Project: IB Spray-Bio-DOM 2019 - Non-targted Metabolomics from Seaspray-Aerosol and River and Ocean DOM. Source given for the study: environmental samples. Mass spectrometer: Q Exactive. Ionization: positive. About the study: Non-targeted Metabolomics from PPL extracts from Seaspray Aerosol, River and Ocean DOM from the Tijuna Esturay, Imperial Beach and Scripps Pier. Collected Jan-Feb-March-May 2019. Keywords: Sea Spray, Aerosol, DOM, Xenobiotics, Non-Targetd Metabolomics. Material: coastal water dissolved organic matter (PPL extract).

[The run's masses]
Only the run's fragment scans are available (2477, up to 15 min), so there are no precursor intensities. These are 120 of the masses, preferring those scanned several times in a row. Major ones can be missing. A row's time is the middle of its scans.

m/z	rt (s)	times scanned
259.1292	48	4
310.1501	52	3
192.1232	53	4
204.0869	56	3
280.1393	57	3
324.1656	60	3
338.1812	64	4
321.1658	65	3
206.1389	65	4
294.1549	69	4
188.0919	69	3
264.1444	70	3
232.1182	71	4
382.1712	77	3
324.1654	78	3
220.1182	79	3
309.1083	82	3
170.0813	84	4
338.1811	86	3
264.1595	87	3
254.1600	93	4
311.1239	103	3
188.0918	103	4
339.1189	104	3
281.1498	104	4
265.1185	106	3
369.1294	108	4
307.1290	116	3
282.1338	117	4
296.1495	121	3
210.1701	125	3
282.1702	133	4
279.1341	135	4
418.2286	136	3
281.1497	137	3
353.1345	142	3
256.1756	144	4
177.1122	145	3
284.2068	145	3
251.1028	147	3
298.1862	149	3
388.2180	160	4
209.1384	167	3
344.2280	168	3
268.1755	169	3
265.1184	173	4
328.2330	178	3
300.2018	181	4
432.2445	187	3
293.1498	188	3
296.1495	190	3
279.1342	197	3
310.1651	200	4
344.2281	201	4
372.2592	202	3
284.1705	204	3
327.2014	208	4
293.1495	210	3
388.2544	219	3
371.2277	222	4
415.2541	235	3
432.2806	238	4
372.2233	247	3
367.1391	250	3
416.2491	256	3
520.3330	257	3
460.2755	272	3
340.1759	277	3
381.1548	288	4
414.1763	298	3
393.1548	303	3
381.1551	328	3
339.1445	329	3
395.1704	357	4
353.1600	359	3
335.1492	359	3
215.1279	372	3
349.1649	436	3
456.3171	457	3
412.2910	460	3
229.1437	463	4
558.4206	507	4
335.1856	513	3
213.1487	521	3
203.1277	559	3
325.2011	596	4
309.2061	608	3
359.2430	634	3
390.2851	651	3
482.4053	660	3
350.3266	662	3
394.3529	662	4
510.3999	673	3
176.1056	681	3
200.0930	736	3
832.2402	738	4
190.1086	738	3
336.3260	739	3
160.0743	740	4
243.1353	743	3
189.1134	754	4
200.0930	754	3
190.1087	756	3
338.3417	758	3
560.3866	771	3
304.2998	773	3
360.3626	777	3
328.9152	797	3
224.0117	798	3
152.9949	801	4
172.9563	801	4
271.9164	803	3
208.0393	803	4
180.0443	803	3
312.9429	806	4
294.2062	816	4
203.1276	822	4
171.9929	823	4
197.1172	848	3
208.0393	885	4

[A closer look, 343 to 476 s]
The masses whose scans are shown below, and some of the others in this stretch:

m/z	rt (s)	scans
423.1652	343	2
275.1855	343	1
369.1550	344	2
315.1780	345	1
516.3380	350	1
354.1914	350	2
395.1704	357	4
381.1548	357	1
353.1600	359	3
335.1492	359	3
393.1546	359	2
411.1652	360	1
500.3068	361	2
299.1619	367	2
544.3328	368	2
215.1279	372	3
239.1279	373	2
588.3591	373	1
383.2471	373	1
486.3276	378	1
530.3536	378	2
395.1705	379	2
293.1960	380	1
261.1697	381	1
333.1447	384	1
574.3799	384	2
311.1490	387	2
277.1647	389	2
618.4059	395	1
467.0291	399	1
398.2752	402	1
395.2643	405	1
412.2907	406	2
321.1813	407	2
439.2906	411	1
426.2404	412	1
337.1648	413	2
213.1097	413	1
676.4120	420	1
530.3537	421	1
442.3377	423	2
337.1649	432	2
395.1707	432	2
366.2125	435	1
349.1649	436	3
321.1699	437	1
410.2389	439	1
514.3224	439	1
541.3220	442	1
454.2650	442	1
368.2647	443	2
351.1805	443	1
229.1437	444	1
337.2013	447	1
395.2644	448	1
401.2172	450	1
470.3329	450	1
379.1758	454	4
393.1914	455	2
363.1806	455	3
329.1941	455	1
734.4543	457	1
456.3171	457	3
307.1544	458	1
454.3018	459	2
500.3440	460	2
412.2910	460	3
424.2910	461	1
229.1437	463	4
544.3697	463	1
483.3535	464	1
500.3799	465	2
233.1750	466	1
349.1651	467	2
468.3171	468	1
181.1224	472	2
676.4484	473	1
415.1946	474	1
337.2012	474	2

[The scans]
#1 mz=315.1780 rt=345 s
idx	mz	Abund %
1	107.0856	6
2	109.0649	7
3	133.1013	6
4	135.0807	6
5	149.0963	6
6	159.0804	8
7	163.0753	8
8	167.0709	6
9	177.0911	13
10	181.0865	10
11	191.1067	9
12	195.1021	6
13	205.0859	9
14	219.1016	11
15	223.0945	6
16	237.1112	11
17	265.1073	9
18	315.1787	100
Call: Likely formula C14H28O6 ([M+Na]+, ion C14H28NaO6+). Estimated probability 0.91. Likely class: Fatty Acyls. This ion alone may not settle the call.
Fragment ions: 107.0856 C8H11+ | 109.0649 C7H9O+ | 133.1013 C10H13+ | 135.0807 C9H11O+ | 149.0963 C10H13O+ | 159.0804 C11H11O+ | 163.0753 C10H11O2+ | 167.0709 C9H11O3+ | 177.0911 C11H13O2+ | 191.1067 C12H15O2+ | 195.1021 C11H15O3+ | 315.1787 C14H28NaO6+ precursor

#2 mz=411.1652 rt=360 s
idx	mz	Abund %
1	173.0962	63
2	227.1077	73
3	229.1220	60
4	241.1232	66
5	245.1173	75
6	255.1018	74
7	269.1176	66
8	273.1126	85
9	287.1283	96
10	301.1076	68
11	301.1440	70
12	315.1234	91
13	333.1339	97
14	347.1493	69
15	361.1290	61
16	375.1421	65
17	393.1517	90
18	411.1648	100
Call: Likely formula C20H26O9 ([M+H]+, ion C20H27O9+). Estimated probability 0.92.
Fragment ions: 173.0962 C12H13O+ | 227.1077 C15H15O2+ | 229.1220 C15H17O2+ | 241.1232 C16H17O2+ | 245.1173 C15H17O3+ | 269.1176 C17H17O3+ | 273.1126 C16H17O4+ | 287.1283 C17H19O4+ | 301.1076 C17H17O5+ | 301.1440 C18H21O4+ | 315.1234 C18H19O5+ | 333.1339 C18H21O6+ (C2H6O3 lost) | 347.1493 C19H23O6+ (CH2O2 + H2O lost) | 361.1290 C19H21O7+ | 411.1648 C20H27O9+ precursor

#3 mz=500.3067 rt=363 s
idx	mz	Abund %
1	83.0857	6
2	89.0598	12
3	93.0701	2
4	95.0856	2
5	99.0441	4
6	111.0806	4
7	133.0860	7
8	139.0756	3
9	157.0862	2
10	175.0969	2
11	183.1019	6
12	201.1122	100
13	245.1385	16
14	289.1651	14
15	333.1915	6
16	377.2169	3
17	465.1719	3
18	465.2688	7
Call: Likely formula C22H42O11 ([M+NH4]+, ion C22H46NO11+). Estimated probability 0.85.
Fragment ions: 83.0857 C6H11+ | 89.0598 C4H9O2+ | 133.0860 C6H13O3+ | 183.1019 C10H15O3+ | 201.1122 C10H17O4+ | 245.1385 C12H21O5+ | 465.2688 C22H41O10+ (H2O + NH3 lost)

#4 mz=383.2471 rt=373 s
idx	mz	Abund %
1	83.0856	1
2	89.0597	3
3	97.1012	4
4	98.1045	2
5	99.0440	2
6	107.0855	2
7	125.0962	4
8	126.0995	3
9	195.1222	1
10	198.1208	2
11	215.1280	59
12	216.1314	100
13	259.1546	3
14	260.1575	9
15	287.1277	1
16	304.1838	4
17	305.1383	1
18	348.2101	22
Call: Best ion formula, uncertain: C17H36NO8+. What was isolated is the M+1 isotope of that ion.

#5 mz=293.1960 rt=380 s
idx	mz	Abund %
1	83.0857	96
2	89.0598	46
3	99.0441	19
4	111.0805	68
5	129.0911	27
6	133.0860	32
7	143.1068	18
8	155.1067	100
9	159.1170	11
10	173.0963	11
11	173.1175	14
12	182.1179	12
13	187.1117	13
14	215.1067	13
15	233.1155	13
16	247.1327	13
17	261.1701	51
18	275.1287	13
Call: Likely formula C14H28O6 ([M+H]+, ion C14H29O6+). Estimated probability 0.96.
Ranked candidates for C14H28O6 [M+H]+: COC(=O)CCCCCCOCCOCCOCCO (in silico) (0.10) | other (0.90)
Fragment ions: 83.0857 C6H11+ | 89.0598 C4H9O2+ | 99.0441 C5H7O2+ | 111.0805 C7H11O+ | 129.0911 C7H13O2+ | 133.0860 C6H13O3+ | 143.1068 C8H15O2+ | 155.1067 C9H15O2+ | 159.1170 C12H15+ | 173.1175 C9H17O3+ | 261.1701 C13H25O5+ (CH4O lost)

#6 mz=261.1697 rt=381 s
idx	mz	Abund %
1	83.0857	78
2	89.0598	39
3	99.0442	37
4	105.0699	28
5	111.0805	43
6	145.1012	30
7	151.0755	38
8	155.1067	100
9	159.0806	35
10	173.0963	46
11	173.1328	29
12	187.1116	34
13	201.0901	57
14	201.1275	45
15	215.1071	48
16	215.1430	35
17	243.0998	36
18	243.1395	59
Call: Composition C13H25O5+; not identified further. Estimated probability 0.98.
Fragment ions: 83.0857 C6H11+ | 89.0598 C4H9O2+ | 99.0442 C5H7O2+ | 105.0699 C8H9+ | 111.0805 C7H11O+ | 145.1012 C11H13+ | 155.1067 C9H15O2+ | 159.0806 C11H11O+ | 173.0963 C12H13O+

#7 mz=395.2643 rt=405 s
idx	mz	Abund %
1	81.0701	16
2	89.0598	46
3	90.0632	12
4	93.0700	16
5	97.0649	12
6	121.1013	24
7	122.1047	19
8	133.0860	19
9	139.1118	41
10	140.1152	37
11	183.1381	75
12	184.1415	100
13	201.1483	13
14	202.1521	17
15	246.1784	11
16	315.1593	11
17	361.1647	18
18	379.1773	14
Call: Likely formula C19H38O8 ([M+H]+, ion C19H39O8+). Estimated probability 0.91. Likely class: Fatty Acyls. A better scan would help confirm this.
Ranked candidates for C19H38O8 [M+H]+: O=C(CCCCCCCCO)OCCOCCOCCOCCOCCO (in silico) (0.12) | other (0.88)
Fragment ions: 81.0701 C6H9+ | 89.0598 C4H9O2+ | 93.0700 C7H9+ | 97.0649 C6H9O+ | 121.1013 C9H13+ | 133.0860 C6H13O3+ | 139.1118 C9H15O+ | 183.1381 C11H19O2+ | 201.1483 C11H21O3+

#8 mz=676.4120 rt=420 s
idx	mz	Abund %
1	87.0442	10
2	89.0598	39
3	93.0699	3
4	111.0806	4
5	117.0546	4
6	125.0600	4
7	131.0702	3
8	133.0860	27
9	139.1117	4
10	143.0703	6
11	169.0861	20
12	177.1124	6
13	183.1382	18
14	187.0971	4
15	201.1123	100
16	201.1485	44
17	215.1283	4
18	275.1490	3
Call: Likely formula C30H58O15 ([M+NH4]+, ion C30H62NO15+). A better scan would help confirm this. Estimated probability 0.90.
Ranked candidates for C30H58O15 [M+NH4]+: COC(=O)CCCCCC(=O)OCCOCCOCCOCCOCCOCCOCCOCCOCCOCCOCCO (in silico) (0.10) | O=C(O)CCCCCCC(=O)OCCOCCOCCOCCOCCOCCOCCOCCOCCOCCOCCO (in silico) (0.03) | other (0.87)
Fragment ions: 87.0442 C4H7O2+ | 89.0598 C4H9O2+ | 117.0546 C5H9O3+ | 133.0860 C6H13O3+ | 143.0703 C7H11O3+ | 169.0861 C9H13O3+ | 177.1124 C8H17O4+ | 183.1382 C11H19O2+ | 187.0971 C9H15O4+ | 201.1123 C10H17O4+ | 201.1485 C11H21O3+

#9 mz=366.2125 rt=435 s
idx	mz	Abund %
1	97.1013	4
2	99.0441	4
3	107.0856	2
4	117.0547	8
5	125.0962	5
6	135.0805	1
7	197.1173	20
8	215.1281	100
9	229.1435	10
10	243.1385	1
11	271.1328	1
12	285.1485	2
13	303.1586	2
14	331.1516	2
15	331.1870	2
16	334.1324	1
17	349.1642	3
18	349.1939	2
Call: Likely formula C16H28O8 ([M+NH4]+, ion C16H32NO8+). Estimated probability 0.94.
Fragment ions: 117.0547 C5H9O3+ | 125.0962 C8H13O+ | 197.1173 C11H17O3+ | 215.1281 C11H19O4+ | 229.1435 C12H21O4+

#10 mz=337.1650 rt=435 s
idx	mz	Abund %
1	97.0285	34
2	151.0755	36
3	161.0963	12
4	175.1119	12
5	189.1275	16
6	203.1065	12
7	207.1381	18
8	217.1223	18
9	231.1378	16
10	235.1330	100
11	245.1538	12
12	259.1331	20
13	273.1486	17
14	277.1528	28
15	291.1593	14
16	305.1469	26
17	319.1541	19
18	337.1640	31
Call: Composition C18H25O6+; not identified further. Estimated probability 0.97.
Fragment ions: 97.0285 C5H5O2+ | 151.0755 C9H11O2+ | 161.0963 C11H13O+ | 175.1119 C12H15O+ | 189.1275 C13H17O+ | 203.1065 C13H15O2+ | 207.1381 C13H19O2+ | 217.1223 C14H17O2+ | 231.1378 C15H19O2+ | 235.1330 C14H19O3+ | 245.1538 C16H21O2+ (C2H4O4 lost) | 259.1331 C16H19O3+ (C2H6O3 lost) | 273.1486 C17H21O3+ (CH2O2 + H2O lost) | 291.1593 C17H23O4+ (CH2O2 lost) | 319.1541 C18H23O5+ (H2O lost) | 337.1640 C18H25O6+ precursor

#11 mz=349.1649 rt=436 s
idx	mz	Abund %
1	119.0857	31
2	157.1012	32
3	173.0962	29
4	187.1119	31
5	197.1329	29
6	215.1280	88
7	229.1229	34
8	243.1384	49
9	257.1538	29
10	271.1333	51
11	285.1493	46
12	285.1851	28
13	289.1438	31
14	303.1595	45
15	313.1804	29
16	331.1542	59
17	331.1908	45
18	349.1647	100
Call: Composition C19H25O6+; not identified further. Estimated probability 1.00.
Fragment ions: 119.0857 C9H11+ | 157.1012 C12H13+ | 173.0962 C12H13O+ | 187.1119 C13H15O+ | 197.1329 C15H17+ | 215.1280 C11H19O4+ | 229.1229 C15H17O2+ | 243.1384 C16H19O2+ | 257.1538 C17H21O2+ (C2H4O4 lost) | 271.1333 C17H19O3+ (C2H6O3 lost) | 285.1493 C18H21O3+ (CH2O2 + H2O lost) | 289.1438 C17H21O4+ (C2H4O2 lost) | 303.1595 C18H23O4+ (CH2O2 lost) | 331.1542 C19H23O5+ (H2O lost) | 349.1647 C19H25O6+ precursor

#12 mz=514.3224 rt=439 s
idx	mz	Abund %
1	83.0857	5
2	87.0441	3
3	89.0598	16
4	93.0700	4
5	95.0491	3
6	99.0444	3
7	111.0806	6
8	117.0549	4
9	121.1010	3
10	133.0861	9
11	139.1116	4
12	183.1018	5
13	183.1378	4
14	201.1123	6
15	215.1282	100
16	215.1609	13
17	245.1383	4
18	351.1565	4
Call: Best ion formula, uncertain: C23H48NO11+. Estimated probability 0.55.
Fragment ions: 83.0857 C6H11+ | 89.0598 C4H9O2+ | 111.0806 C7H11O+ | 117.0549 C5H9O3+ | 133.0861 C6H13O3+ | 183.1018 C10H15O3+ | 183.1378 C11H19O2+ | 201.1123 C10H17O4+ | 215.1282 C11H19O4+

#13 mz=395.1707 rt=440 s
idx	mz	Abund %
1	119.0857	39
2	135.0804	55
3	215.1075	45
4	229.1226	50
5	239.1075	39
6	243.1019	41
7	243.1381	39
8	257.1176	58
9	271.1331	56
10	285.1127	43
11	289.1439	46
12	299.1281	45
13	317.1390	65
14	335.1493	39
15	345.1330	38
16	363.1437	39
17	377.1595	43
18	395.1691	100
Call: Likely formula C20H26O8 ([M+H]+, ion C20H27O8+). Estimated probability 0.94.
Fragment ions: 119.0857 C9H11+ | 135.0804 C9H11O+ | 215.1075 C14H15O2+ | 229.1226 C15H17O2+ | 243.1019 C15H15O3+ | 243.1381 C16H19O2+ | 257.1176 C16H17O3+ | 271.1331 C17H19O3+ | 285.1127 C17H17O4+ | 289.1439 C17H21O4+ | 299.1281 C18H19O4+ | 317.1390 C18H21O5+ (C2H6O3 lost) | 335.1493 C18H23O6+ (C2H4O2 lost) | 345.1330 C19H21O6+ | 363.1437 C19H23O7+ (CH4O lost) | 377.1595 C20H25O7+ (H2O lost) | 395.1691 C20H27O8+ precursor

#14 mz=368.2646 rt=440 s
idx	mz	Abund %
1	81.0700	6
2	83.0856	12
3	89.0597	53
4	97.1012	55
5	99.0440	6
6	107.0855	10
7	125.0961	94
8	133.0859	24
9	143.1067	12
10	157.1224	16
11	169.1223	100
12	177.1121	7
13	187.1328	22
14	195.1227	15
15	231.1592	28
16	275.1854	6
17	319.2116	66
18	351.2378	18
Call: Likely formula C17H34O7 ([M+NH4]+, ion C17H38NO7+). Estimated probability 1.00.
Fragment ions: 81.0700 C6H9+ | 83.0856 C6H11+ | 89.0597 C4H9O2+ | 97.1012 C7H13+ | 99.0440 C5H7O2+ | 107.0855 C8H11+ | 125.0961 C8H13O+ | 133.0859 C6H13O3+ | 143.1067 C8H15O2+ | 157.1224 C9H17O2+ | 169.1223 C10H17O2+ | 177.1121 C8H17O4+ | 187.1328 C10H19O3+ | 195.1227 C8H19O5+ | 275.1854 C14H27O5+ | 319.2116 C16H31O6+ | 351.2378 C17H35O7+ (NH3 lost)

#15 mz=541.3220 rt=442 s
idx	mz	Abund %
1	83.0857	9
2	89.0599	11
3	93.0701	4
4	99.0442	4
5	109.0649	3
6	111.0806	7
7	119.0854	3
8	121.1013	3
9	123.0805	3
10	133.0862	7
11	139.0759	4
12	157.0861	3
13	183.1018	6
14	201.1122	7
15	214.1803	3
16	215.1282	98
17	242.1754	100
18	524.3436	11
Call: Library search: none. No formula scored well. Fragments with one fitting formula: 133.0862 C6H13O3+, 111.0806 C7H11O+, 89.0599 C4H9O2+, 83.0857 C6H11+.

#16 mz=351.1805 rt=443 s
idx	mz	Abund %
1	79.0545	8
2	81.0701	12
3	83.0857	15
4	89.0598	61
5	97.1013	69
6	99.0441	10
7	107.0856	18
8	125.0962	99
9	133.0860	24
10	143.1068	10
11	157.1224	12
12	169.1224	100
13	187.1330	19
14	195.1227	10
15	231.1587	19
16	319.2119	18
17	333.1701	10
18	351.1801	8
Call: Composition C19H27O6+; not identified further. Estimated probability 0.98.
Fragment ions: 79.0545 C6H7+ | 81.0701 C6H9+ | 83.0857 C6H11+ | 89.0598 C4H9O2+ | 97.1013 C7H13+ | 99.0441 C5H7O2+ | 107.0856 C8H11+ | 125.0962 C8H13O+ | 133.0860 C6H13O3+ | 143.1068 C8H15O2+ | 157.1224 C9H17O2+ | 169.1224 C10H17O2+ | 187.1330 C10H19O3+ | 195.1227 C8H19O5+ | 231.1587 C12H23O4+ | 333.1701 C19H25O5+ (H2O lost) | 351.1801 C19H27O6+ precursor

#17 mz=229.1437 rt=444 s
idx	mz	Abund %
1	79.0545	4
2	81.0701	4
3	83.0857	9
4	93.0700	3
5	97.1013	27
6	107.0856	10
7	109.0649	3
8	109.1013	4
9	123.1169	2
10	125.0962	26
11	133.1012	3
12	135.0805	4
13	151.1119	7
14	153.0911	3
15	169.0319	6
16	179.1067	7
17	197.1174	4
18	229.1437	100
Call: Composition C12H21O4+; not identified further. Estimated probability 1.00.
Fragment ions: 79.0545 C6H7+ | 81.0701 C6H9+ | 83.0857 C6H11+ | 93.0700 C7H9+ | 97.1013 C7H13+ | 107.0856 C8H11+ | 109.0649 C7H9O+ | 109.1013 C8H13+ | 123.1169 C9H15+ | 125.0962 C8H13O+ | 133.1012 C10H13+ | 135.0805 C9H11O+ | 151.1119 C10H15O+ (C2H6O3 lost) | 153.0911 C9H13O2+ (C3H8O2 lost) | 179.1067 C11H15O2+ | 197.1174 C11H17O3+ (CH4O lost) | 229.1437 C12H21O4+ precursor

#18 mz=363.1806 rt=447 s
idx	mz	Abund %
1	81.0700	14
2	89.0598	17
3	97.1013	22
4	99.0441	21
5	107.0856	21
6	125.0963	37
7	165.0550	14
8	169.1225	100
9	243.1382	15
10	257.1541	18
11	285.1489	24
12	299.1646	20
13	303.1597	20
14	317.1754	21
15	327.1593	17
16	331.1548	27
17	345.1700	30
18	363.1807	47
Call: Likely formula C20H26O6 ([M+H]+, ion C20H27O6+). Estimated probability 0.71.
Fragment ions: 81.0700 C6H9+ | 89.0598 C4H9O2+ | 97.1013 C7H13+ | 99.0441 C5H7O2+ | 107.0856 C8H11+ | 125.0963 C8H13O+ | 165.0550 C9H9O3+ | 169.1225 C10H17O2+ | 243.1382 C16H19O2+ | 257.1541 C17H21O2+ | 285.1489 C18H21O3+ (C2H6O3 lost) | 299.1646 C19H23O3+ (CH2O2 + H2O lost) | 303.1597 C18H23O4+ (C2H4O2 lost) | 317.1754 C19H25O4+ (CH2O2 lost) | 327.1593 C20H23O4+ (2 H2O lost) | 331.1548 C19H23O5+ (CH4O lost) | 345.1700 C20H25O5+ (H2O lost) | 363.1807 C20H27O6+ precursor

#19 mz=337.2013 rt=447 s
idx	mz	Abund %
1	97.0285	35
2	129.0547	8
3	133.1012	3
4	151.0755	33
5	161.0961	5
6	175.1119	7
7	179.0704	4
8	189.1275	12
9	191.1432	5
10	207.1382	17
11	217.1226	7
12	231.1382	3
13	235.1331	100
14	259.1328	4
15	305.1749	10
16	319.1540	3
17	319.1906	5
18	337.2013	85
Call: Composition C19H29O5+; not identified further. Estimated probability 1.00.
Fragment ions: 97.0285 C5H5O2+ | 129.0547 C6H9O3+ | 151.0755 C9H11O2+ | 161.0961 C11H13O+ | 175.1119 C12H15O+ | 179.0704 C10H11O3+ | 189.1275 C13H17O+ | 191.1432 C13H19O+ | 207.1382 C13H19O2+ | 217.1226 C14H17O2+ | 235.1331 C14H19O3+ | 305.1749 C18H25O4+ (CH4O lost) | 319.1906 C19H27O4+ (H2O lost) | 337.2013 C19H29O5+ precursor

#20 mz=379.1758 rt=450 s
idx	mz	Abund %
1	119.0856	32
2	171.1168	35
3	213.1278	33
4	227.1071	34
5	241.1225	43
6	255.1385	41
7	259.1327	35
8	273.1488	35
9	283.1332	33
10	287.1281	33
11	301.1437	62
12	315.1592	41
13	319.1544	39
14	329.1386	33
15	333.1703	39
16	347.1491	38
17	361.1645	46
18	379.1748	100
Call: Likely formula C20H26O7 ([M+H]+, ion C20H27O7+). Estimated probability 0.91.
Fragment ions: 119.0856 C9H11+ | 171.1168 C13H15+ | 213.1278 C15H17O+ | 227.1071 C15H15O2+ | 241.1225 C16H17O2+ | 255.1385 C17H19O2+ | 259.1327 C16H19O3+ | 273.1488 C17H21O3+ | 283.1332 C18H19O3+ | 287.1281 C17H19O4+ (C3H8O3 lost) | 301.1437 C18H21O4+ (C2H6O3 lost) | 315.1592 C19H23O4+ (CH2O2 + H2O lost) | 319.1544 C18H23O5+ (C2H4O2 lost) | 329.1386 C19H21O5+ | 333.1703 C19H25O5+ (CH2O2 lost) | 347.1491 C19H23O6+ (CH4O lost) | 361.1645 C20H25O6+ (H2O lost) | 379.1748 C20H27O7+ precursor

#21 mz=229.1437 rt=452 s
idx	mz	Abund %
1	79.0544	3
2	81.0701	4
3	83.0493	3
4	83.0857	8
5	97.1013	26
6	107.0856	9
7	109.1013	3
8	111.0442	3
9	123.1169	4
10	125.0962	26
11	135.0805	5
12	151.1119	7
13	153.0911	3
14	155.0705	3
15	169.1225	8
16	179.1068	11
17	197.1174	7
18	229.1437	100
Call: Composition C12H21O4+; not identified further. Estimated probability 1.00.
Fragment ions: 79.0544 C6H7+ | 81.0701 C6H9+ | 83.0493 C5H7O+ | 83.0857 C6H11+ | 97.1013 C7H13+ | 107.0856 C8H11+ | 109.1013 C8H13+ | 111.0442 C6H7O2+ | 123.1169 C9H15+ | 125.0962 C8H13O+ | 135.0805 C9H11O+ | 151.1119 C10H15O+ (C2H6O3 lost) | 153.0911 C9H13O2+ (C3H8O2 lost) | 155.0705 C8H11O3+ (C4H10O lost) | 169.1225 C10H17O2+ (C2H4O2 lost) | 179.1068 C11H15O2+ | 197.1174 C11H17O3+ (CH4O lost) | 229.1437 C12H21O4+ precursor

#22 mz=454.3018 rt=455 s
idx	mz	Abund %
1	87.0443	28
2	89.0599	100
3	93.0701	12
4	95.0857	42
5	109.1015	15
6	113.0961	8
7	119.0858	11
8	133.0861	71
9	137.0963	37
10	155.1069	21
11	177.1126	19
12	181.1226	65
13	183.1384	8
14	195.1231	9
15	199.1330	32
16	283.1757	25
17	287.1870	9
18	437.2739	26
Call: Likely formula C21H40O9 ([M+NH4]+, ion C21H44NO9+). Estimated probability 0.98.
Fragment ions: 87.0443 C4H7O2+ | 89.0599 C4H9O2+ | 93.0701 C7H9+ | 95.0857 C7H11+ | 109.1015 C8H13+ | 113.0961 C7H13O+ | 119.0858 C9H11+ | 133.0861 C6H13O3+ | 137.0963 C9H13O+ | 155.1069 C9H15O2+ | 177.1126 C8H17O4+ | 181.1226 C11H17O2+ | 183.1384 C11H19O2+ | 195.1231 C8H19O5+ | 199.1330 C11H19O3+ | 283.1757 C12H27O7+ | 437.2739 C21H41O9+ (NH3 lost)

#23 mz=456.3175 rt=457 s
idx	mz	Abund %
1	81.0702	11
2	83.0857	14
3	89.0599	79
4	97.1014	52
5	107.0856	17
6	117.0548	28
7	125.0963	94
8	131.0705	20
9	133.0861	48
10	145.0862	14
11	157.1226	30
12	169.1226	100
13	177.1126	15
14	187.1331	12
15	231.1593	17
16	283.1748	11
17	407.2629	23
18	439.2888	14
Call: Likely formula C21H42O9 ([M+NH4]+, ion C21H46NO9+). Estimated probability 0.97.
Fragment ions: 81.0702 C6H9+ | 83.0857 C6H11+ | 89.0599 C4H9O2+ | 97.1014 C7H13+ | 107.0856 C8H11+ | 117.0548 C5H9O3+ | 125.0963 C8H13O+ | 131.0705 C6H11O3+ | 133.0861 C6H13O3+ | 145.0862 C7H13O3+ | 157.1226 C9H17O2+ | 169.1226 C10H17O2+ | 177.1126 C8H17O4+ | 187.1331 C10H19O3+ | 231.1593 C12H23O4+ | 283.1748 C12H27O7+ | 407.2629 C20H39O8+

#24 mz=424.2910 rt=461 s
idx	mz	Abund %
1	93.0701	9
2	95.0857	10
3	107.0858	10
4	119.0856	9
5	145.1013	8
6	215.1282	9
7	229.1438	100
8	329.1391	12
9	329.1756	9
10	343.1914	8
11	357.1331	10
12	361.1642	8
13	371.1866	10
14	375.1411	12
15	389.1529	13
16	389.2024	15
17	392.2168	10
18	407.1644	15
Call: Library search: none. Tentative formulas, best first: C20H42NO8+ 0.09. Fragments with one fitting formula: 145.1013 C11H13+, 119.0856 C9H11+, 107.0858 C8H11+, 95.0857 C7H11+, 93.0701 C7H9+.

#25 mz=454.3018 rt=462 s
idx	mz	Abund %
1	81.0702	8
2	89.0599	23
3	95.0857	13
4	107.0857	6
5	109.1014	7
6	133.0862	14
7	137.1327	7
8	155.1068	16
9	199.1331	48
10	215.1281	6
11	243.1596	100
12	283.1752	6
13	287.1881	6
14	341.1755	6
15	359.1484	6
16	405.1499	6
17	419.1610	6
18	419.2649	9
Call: Likely formula C21H40O9 ([M+NH4]+, ion C21H44NO9+). A better scan would help confirm this. Estimated probability 0.89.
Fragment ions: 81.0702 C6H9+ | 89.0599 C4H9O2+ | 95.0857 C7H11+ | 107.0857 C8H11+ | 109.1014 C8H13+ | 133.0862 C6H13O3+ | 137.1327 C10H17+ | 155.1068 C9H15O2+ | 199.1331 C11H19O3+ | 215.1281 C11H19O4+ | 243.1596 C13H23O4+ | 283.1752 C12H27O7+ | 419.2649 C21H39O8+ (H2O + NH3 lost)

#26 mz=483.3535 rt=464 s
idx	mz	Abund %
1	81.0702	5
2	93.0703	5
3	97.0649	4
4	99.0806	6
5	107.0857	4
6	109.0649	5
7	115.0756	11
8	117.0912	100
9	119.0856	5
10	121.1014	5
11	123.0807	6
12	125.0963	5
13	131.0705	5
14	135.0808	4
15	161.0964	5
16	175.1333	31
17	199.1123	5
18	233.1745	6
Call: Likely PPG (8), CC(O)COC(C)COC(C)COC(C)COC(C)COC(C)COC(C)COC(C)CO or a close isomer (C24H50O9, [M+H]+). Estimated probability 0.86. Likely class: Organooxygen compounds.
Ranked candidates for C24H50O9 [M+H]+: PPG (8), CC(O)COC(C)COC(C)COC(C)COC(C)COC(C)COC(C)COC(C)CO (0.31) | CC(O)COC(C)COC(C)COC(C)COCC(C)OCC(C)OCC(C)OCC(C)O (0.06) | other (0.63)
Fragment ions: 81.0702 C6H9+ | 93.0703 C7H9+ | 97.0649 C6H9O+ | 99.0806 C6H11O+ | 107.0857 C8H11+ | 109.0649 C7H9O+ | 115.0756 C6H11O2+ | 117.0912 C6H13O2+ | 119.0856 C9H11+ | 121.1014 C9H13+ | 123.0807 C8H11O+ | 125.0963 C8H13O+ | 131.0705 C6H11O3+ | 135.0808 C9H11O+ | 161.0964 C11H13O+ | 175.1333 C9H19O3+ | 199.1123 C14H15O+ | 233.1745 C12H25O4+

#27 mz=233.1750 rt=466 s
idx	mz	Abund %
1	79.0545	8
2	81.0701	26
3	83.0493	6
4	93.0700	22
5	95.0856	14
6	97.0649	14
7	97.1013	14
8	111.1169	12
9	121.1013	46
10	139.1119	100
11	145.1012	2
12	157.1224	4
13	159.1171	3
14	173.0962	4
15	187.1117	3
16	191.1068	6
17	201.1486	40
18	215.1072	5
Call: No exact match. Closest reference: 10-Methoxy-10-oxodecanoic acid, COC(=O)CCCCCCCCC(=O)O ([M+H]+ 217.1434), shifted by +16.0313 (+CH4). (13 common, 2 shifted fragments) Ion C12H25O4+, neutral C12H24O4. The scaffold is a hypothesis.
Fragment ions: 79.0545 C6H7+ | 81.0701 C6H9+ | 83.0493 C5H7O+ | 93.0700 C7H9+ | 95.0856 C7H11+ | 97.0649 C6H9O+ | 97.1013 C7H13+ | 111.1169 C8H15+ | 121.1013 C9H13+ | 139.1119 C9H15O+ | 201.1486 C11H21O3+ (CH4O lost)

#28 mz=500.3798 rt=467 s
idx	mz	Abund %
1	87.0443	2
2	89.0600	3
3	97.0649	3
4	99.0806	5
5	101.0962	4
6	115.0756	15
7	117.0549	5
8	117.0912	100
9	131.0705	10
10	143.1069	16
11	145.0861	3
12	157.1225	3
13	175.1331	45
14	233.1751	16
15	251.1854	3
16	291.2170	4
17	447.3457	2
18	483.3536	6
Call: Comes out with scan 26, and the two masses fit one molecule, C24H50O9, as [M+H]+ there and [M+NH4]+ here. Likely PPG (8), CC(O)COC(C)COC(C)COC(C)COC(C)COC(C)COC(C)COC(C)CO or a close isomer (C24H50O9, [M+NH4]+). Estimated probability 0.77. Likely class: Organooxygen compounds.
Ranked candidates for C24H50O9 [M+NH4]+: PPG (8), CC(O)COC(C)COC(C)COC(C)COC(C)COC(C)COC(C)COC(C)CO (0.41) | CC(O)COC(C)COC(C)COC(C)COCC(C)OCC(C)OCC(C)OCC(C)O (0.11) | OCCCOCCCOCCCOCCCOCCCOCCCOCCCOCCCO (0.07) | other (0.41)
Fragment ions: 99.0806 C6H11O+ | 115.0756 C6H11O2+ | 117.0549 C5H9O3+ | 117.0912 C6H13O2+ | 131.0705 C6H11O3+ | 143.1069 C8H15O2+ | 175.1331 C9H19O3+ | 233.1751 C12H25O4+ | 483.3536 C24H51O9+ (NH3 lost)

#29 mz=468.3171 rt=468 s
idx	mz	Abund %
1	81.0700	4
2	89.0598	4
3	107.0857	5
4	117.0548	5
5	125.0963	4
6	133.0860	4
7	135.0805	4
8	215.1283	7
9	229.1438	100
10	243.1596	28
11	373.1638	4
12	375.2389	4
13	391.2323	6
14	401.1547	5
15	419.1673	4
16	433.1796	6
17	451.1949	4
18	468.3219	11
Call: Likely formula C22H42O9 ([M+NH4]+, ion C22H46NO9+). Estimated probability 0.87.
Fragment ions: 89.0598 C4H9O2+ | 107.0857 C8H11+ | 117.0548 C5H9O3+ | 133.0860 C6H13O3+ | 135.0805 C9H11O+ | 215.1283 C11H19O4+ | 229.1438 C12H21O4+ | 243.1596 C13H23O4+ | 391.2323 C19H35O8+ | 468.3219 C22H46NO9+ precursor

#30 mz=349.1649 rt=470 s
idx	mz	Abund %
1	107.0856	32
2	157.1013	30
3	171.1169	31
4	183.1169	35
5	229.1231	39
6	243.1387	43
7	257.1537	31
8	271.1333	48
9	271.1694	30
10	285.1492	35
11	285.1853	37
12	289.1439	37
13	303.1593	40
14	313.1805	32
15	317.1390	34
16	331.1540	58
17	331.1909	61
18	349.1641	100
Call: Composition C19H25O6+; not identified further. Estimated probability 1.00.
Fragment ions: 107.0856 C8H11+ | 157.1013 C12H13+ | 171.1169 C13H15+ | 183.1169 C14H15+ | 229.1231 C15H17O2+ | 243.1387 C16H19O2+ | 257.1537 C17H21O2+ (C2H4O4 lost) | 271.1333 C17H19O3+ (C2H6O3 lost) | 271.1694 C18H23O2+ (CH2O4 lost) | 285.1492 C18H21O3+ (CH2O2 + H2O lost) | 289.1439 C17H21O4+ (C2H4O2 lost) | 303.1593 C18H23O4+ (CH2O2 lost) | 317.1390 C18H21O5+ (CH4O lost) | 331.1540 C19H23O5+ (H2O lost) | 349.1641 C19H25O6+ precursor

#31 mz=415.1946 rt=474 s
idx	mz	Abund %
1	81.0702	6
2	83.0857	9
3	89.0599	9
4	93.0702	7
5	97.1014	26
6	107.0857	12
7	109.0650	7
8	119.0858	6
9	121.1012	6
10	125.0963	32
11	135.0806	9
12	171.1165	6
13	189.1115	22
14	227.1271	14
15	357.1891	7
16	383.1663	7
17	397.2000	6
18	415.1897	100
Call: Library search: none. No formula scored well. Fragments with one fitting formula: 171.1165 C13H15+, 135.0806 C9H11O+, 125.0963 C8H13O+, 121.1012 C9H13+, 119.0858 C9H11+, 109.0650 C7H9O+, 107.0857 C8H11+, 97.1014 C7H13+, 93.0702 C7H9+, 89.0599 C4H9O2+, 83.0857 C6H11+, 81.0702 C6H9+. Possible markers: 89.0599 (polyethylene glycol unit).

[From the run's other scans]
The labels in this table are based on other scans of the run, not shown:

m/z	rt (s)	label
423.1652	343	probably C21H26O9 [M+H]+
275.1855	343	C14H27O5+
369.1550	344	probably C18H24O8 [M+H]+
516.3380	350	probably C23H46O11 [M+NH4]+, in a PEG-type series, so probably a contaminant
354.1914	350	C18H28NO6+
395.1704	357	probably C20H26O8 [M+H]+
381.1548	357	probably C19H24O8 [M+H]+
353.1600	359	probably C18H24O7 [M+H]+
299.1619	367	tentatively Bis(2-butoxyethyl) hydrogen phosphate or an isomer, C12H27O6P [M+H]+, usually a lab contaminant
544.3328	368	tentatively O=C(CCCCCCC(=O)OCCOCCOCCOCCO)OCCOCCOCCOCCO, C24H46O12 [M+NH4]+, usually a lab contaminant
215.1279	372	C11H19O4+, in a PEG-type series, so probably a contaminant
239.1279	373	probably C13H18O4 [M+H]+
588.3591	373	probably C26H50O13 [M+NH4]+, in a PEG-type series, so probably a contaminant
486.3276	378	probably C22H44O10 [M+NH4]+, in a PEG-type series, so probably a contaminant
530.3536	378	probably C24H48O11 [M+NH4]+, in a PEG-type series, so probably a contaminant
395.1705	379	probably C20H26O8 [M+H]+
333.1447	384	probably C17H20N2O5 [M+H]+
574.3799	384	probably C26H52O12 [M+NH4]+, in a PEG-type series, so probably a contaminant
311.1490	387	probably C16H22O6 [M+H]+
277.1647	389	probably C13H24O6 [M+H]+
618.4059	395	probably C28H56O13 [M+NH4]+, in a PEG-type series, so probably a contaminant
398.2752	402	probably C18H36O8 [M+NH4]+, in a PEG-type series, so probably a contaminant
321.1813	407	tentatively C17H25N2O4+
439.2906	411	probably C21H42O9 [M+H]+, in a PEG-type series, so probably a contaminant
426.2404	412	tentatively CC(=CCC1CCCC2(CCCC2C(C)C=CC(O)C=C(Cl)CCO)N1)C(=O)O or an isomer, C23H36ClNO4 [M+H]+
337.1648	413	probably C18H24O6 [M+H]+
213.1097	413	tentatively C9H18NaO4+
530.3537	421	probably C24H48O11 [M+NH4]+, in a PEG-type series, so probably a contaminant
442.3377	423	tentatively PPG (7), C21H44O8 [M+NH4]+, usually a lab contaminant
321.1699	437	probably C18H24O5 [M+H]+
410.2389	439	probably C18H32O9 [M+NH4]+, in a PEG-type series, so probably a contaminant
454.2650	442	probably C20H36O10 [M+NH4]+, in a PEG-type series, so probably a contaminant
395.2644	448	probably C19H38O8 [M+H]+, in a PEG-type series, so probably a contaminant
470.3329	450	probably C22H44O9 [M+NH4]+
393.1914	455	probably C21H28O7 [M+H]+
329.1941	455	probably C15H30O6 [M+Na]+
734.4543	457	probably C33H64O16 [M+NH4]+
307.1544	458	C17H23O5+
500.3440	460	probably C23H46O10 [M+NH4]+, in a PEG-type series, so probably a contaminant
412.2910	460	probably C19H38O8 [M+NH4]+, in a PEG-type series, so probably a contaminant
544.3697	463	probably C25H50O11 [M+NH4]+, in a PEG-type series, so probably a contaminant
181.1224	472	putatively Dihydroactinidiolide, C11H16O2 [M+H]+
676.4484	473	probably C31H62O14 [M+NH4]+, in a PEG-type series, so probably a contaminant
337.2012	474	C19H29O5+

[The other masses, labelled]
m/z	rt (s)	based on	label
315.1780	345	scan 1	probably C14H28O6 [M+Na]+
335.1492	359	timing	probably [M+H-H2O]+ of the molecule that gives 353.1600 (C18H24O7)
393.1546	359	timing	probably [M+H-H2O]+ of the molecule that gives 411.1652 (C20H26O9)
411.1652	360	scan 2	probably C20H26O9 [M+H]+
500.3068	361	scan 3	probably C22H42O11 [M+NH4]+, in a PEG-type series, so probably a contaminant
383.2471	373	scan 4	perhaps an isotope peak of C17H36NO8+
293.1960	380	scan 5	probably C14H28O6 [M+H]+
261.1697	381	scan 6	C13H25O5+
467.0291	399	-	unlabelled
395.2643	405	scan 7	probably C19H38O8 [M+H]+, in a PEG-type series, so probably a contaminant
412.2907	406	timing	probably [M+NH4]+ of the molecule that gives 395.2643 (C19H38O8), in a PEG-type series, so probably a contaminant
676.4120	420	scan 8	probably C30H58O15 [M+NH4]+, in a PEG-type series, so probably a contaminant
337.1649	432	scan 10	C18H25O6+
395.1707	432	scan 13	probably C20H26O8 [M+H]+
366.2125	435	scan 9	probably C16H28O8 [M+NH4]+, in a PEG-type series, so probably a contaminant
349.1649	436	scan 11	C19H25O6+
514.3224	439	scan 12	tentatively C23H48NO11+, in a PEG-type series, so probably a contaminant
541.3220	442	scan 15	unlabelled
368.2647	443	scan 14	probably C17H34O7 [M+NH4]+, in a PEG-type series, so probably a contaminant
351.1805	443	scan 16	C19H27O6+
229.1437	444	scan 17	C12H21O4+
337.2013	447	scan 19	C19H29O5+
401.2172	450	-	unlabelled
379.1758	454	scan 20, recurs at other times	probably C20H26O7 [M+H]+ (perhaps background, or a peak's tail)
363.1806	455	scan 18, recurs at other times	probably C20H26O6 [M+H]+ (perhaps background, or a peak's tail)
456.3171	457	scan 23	probably C21H42O9 [M+NH4]+, in a PEG-type series, so probably a contaminant
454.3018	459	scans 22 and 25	probably C21H40O9 [M+NH4]+
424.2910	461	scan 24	unlabelled
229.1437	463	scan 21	C12H21O4+
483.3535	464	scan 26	likely PPG (8) or an isomer, C24H50O9 [M+H]+, usually a lab contaminant
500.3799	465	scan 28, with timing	probably [M+NH4]+ of the molecule that gives 483.3535 (likely PPG (8) or an isomer), usually a lab contaminant
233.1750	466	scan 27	probably C12H24O4 [M+H]+, in a PEG-type series, so probably a contaminant
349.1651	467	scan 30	C19H25O6+
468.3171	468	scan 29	probably C22H42O9 [M+NH4]+
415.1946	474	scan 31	unlabelled

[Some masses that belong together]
- At 359 s, 2 masses probably come from one molecule, C18H24O7: 353.1600 [M+H]+ and 335.1492 [M+H-H2O]+.
- At 360 s, 2 masses probably come from one molecule, C20H26O9: 411.1652 [M+H]+ and 393.1546 [M+H-H2O]+.
- At 405 s, 2 masses probably come from one molecule, C19H38O8, in a PEG-type series, so probably a contaminant: 395.2643 [M+H]+ and 412.2907 [M+NH4]+.
- At 464 s, 2 masses probably come from one molecule, likely PPG (8) or an isomer (C24H50O9), usually a lab contaminant: 483.3535 [M+H]+ and 500.3799 [M+NH4]+.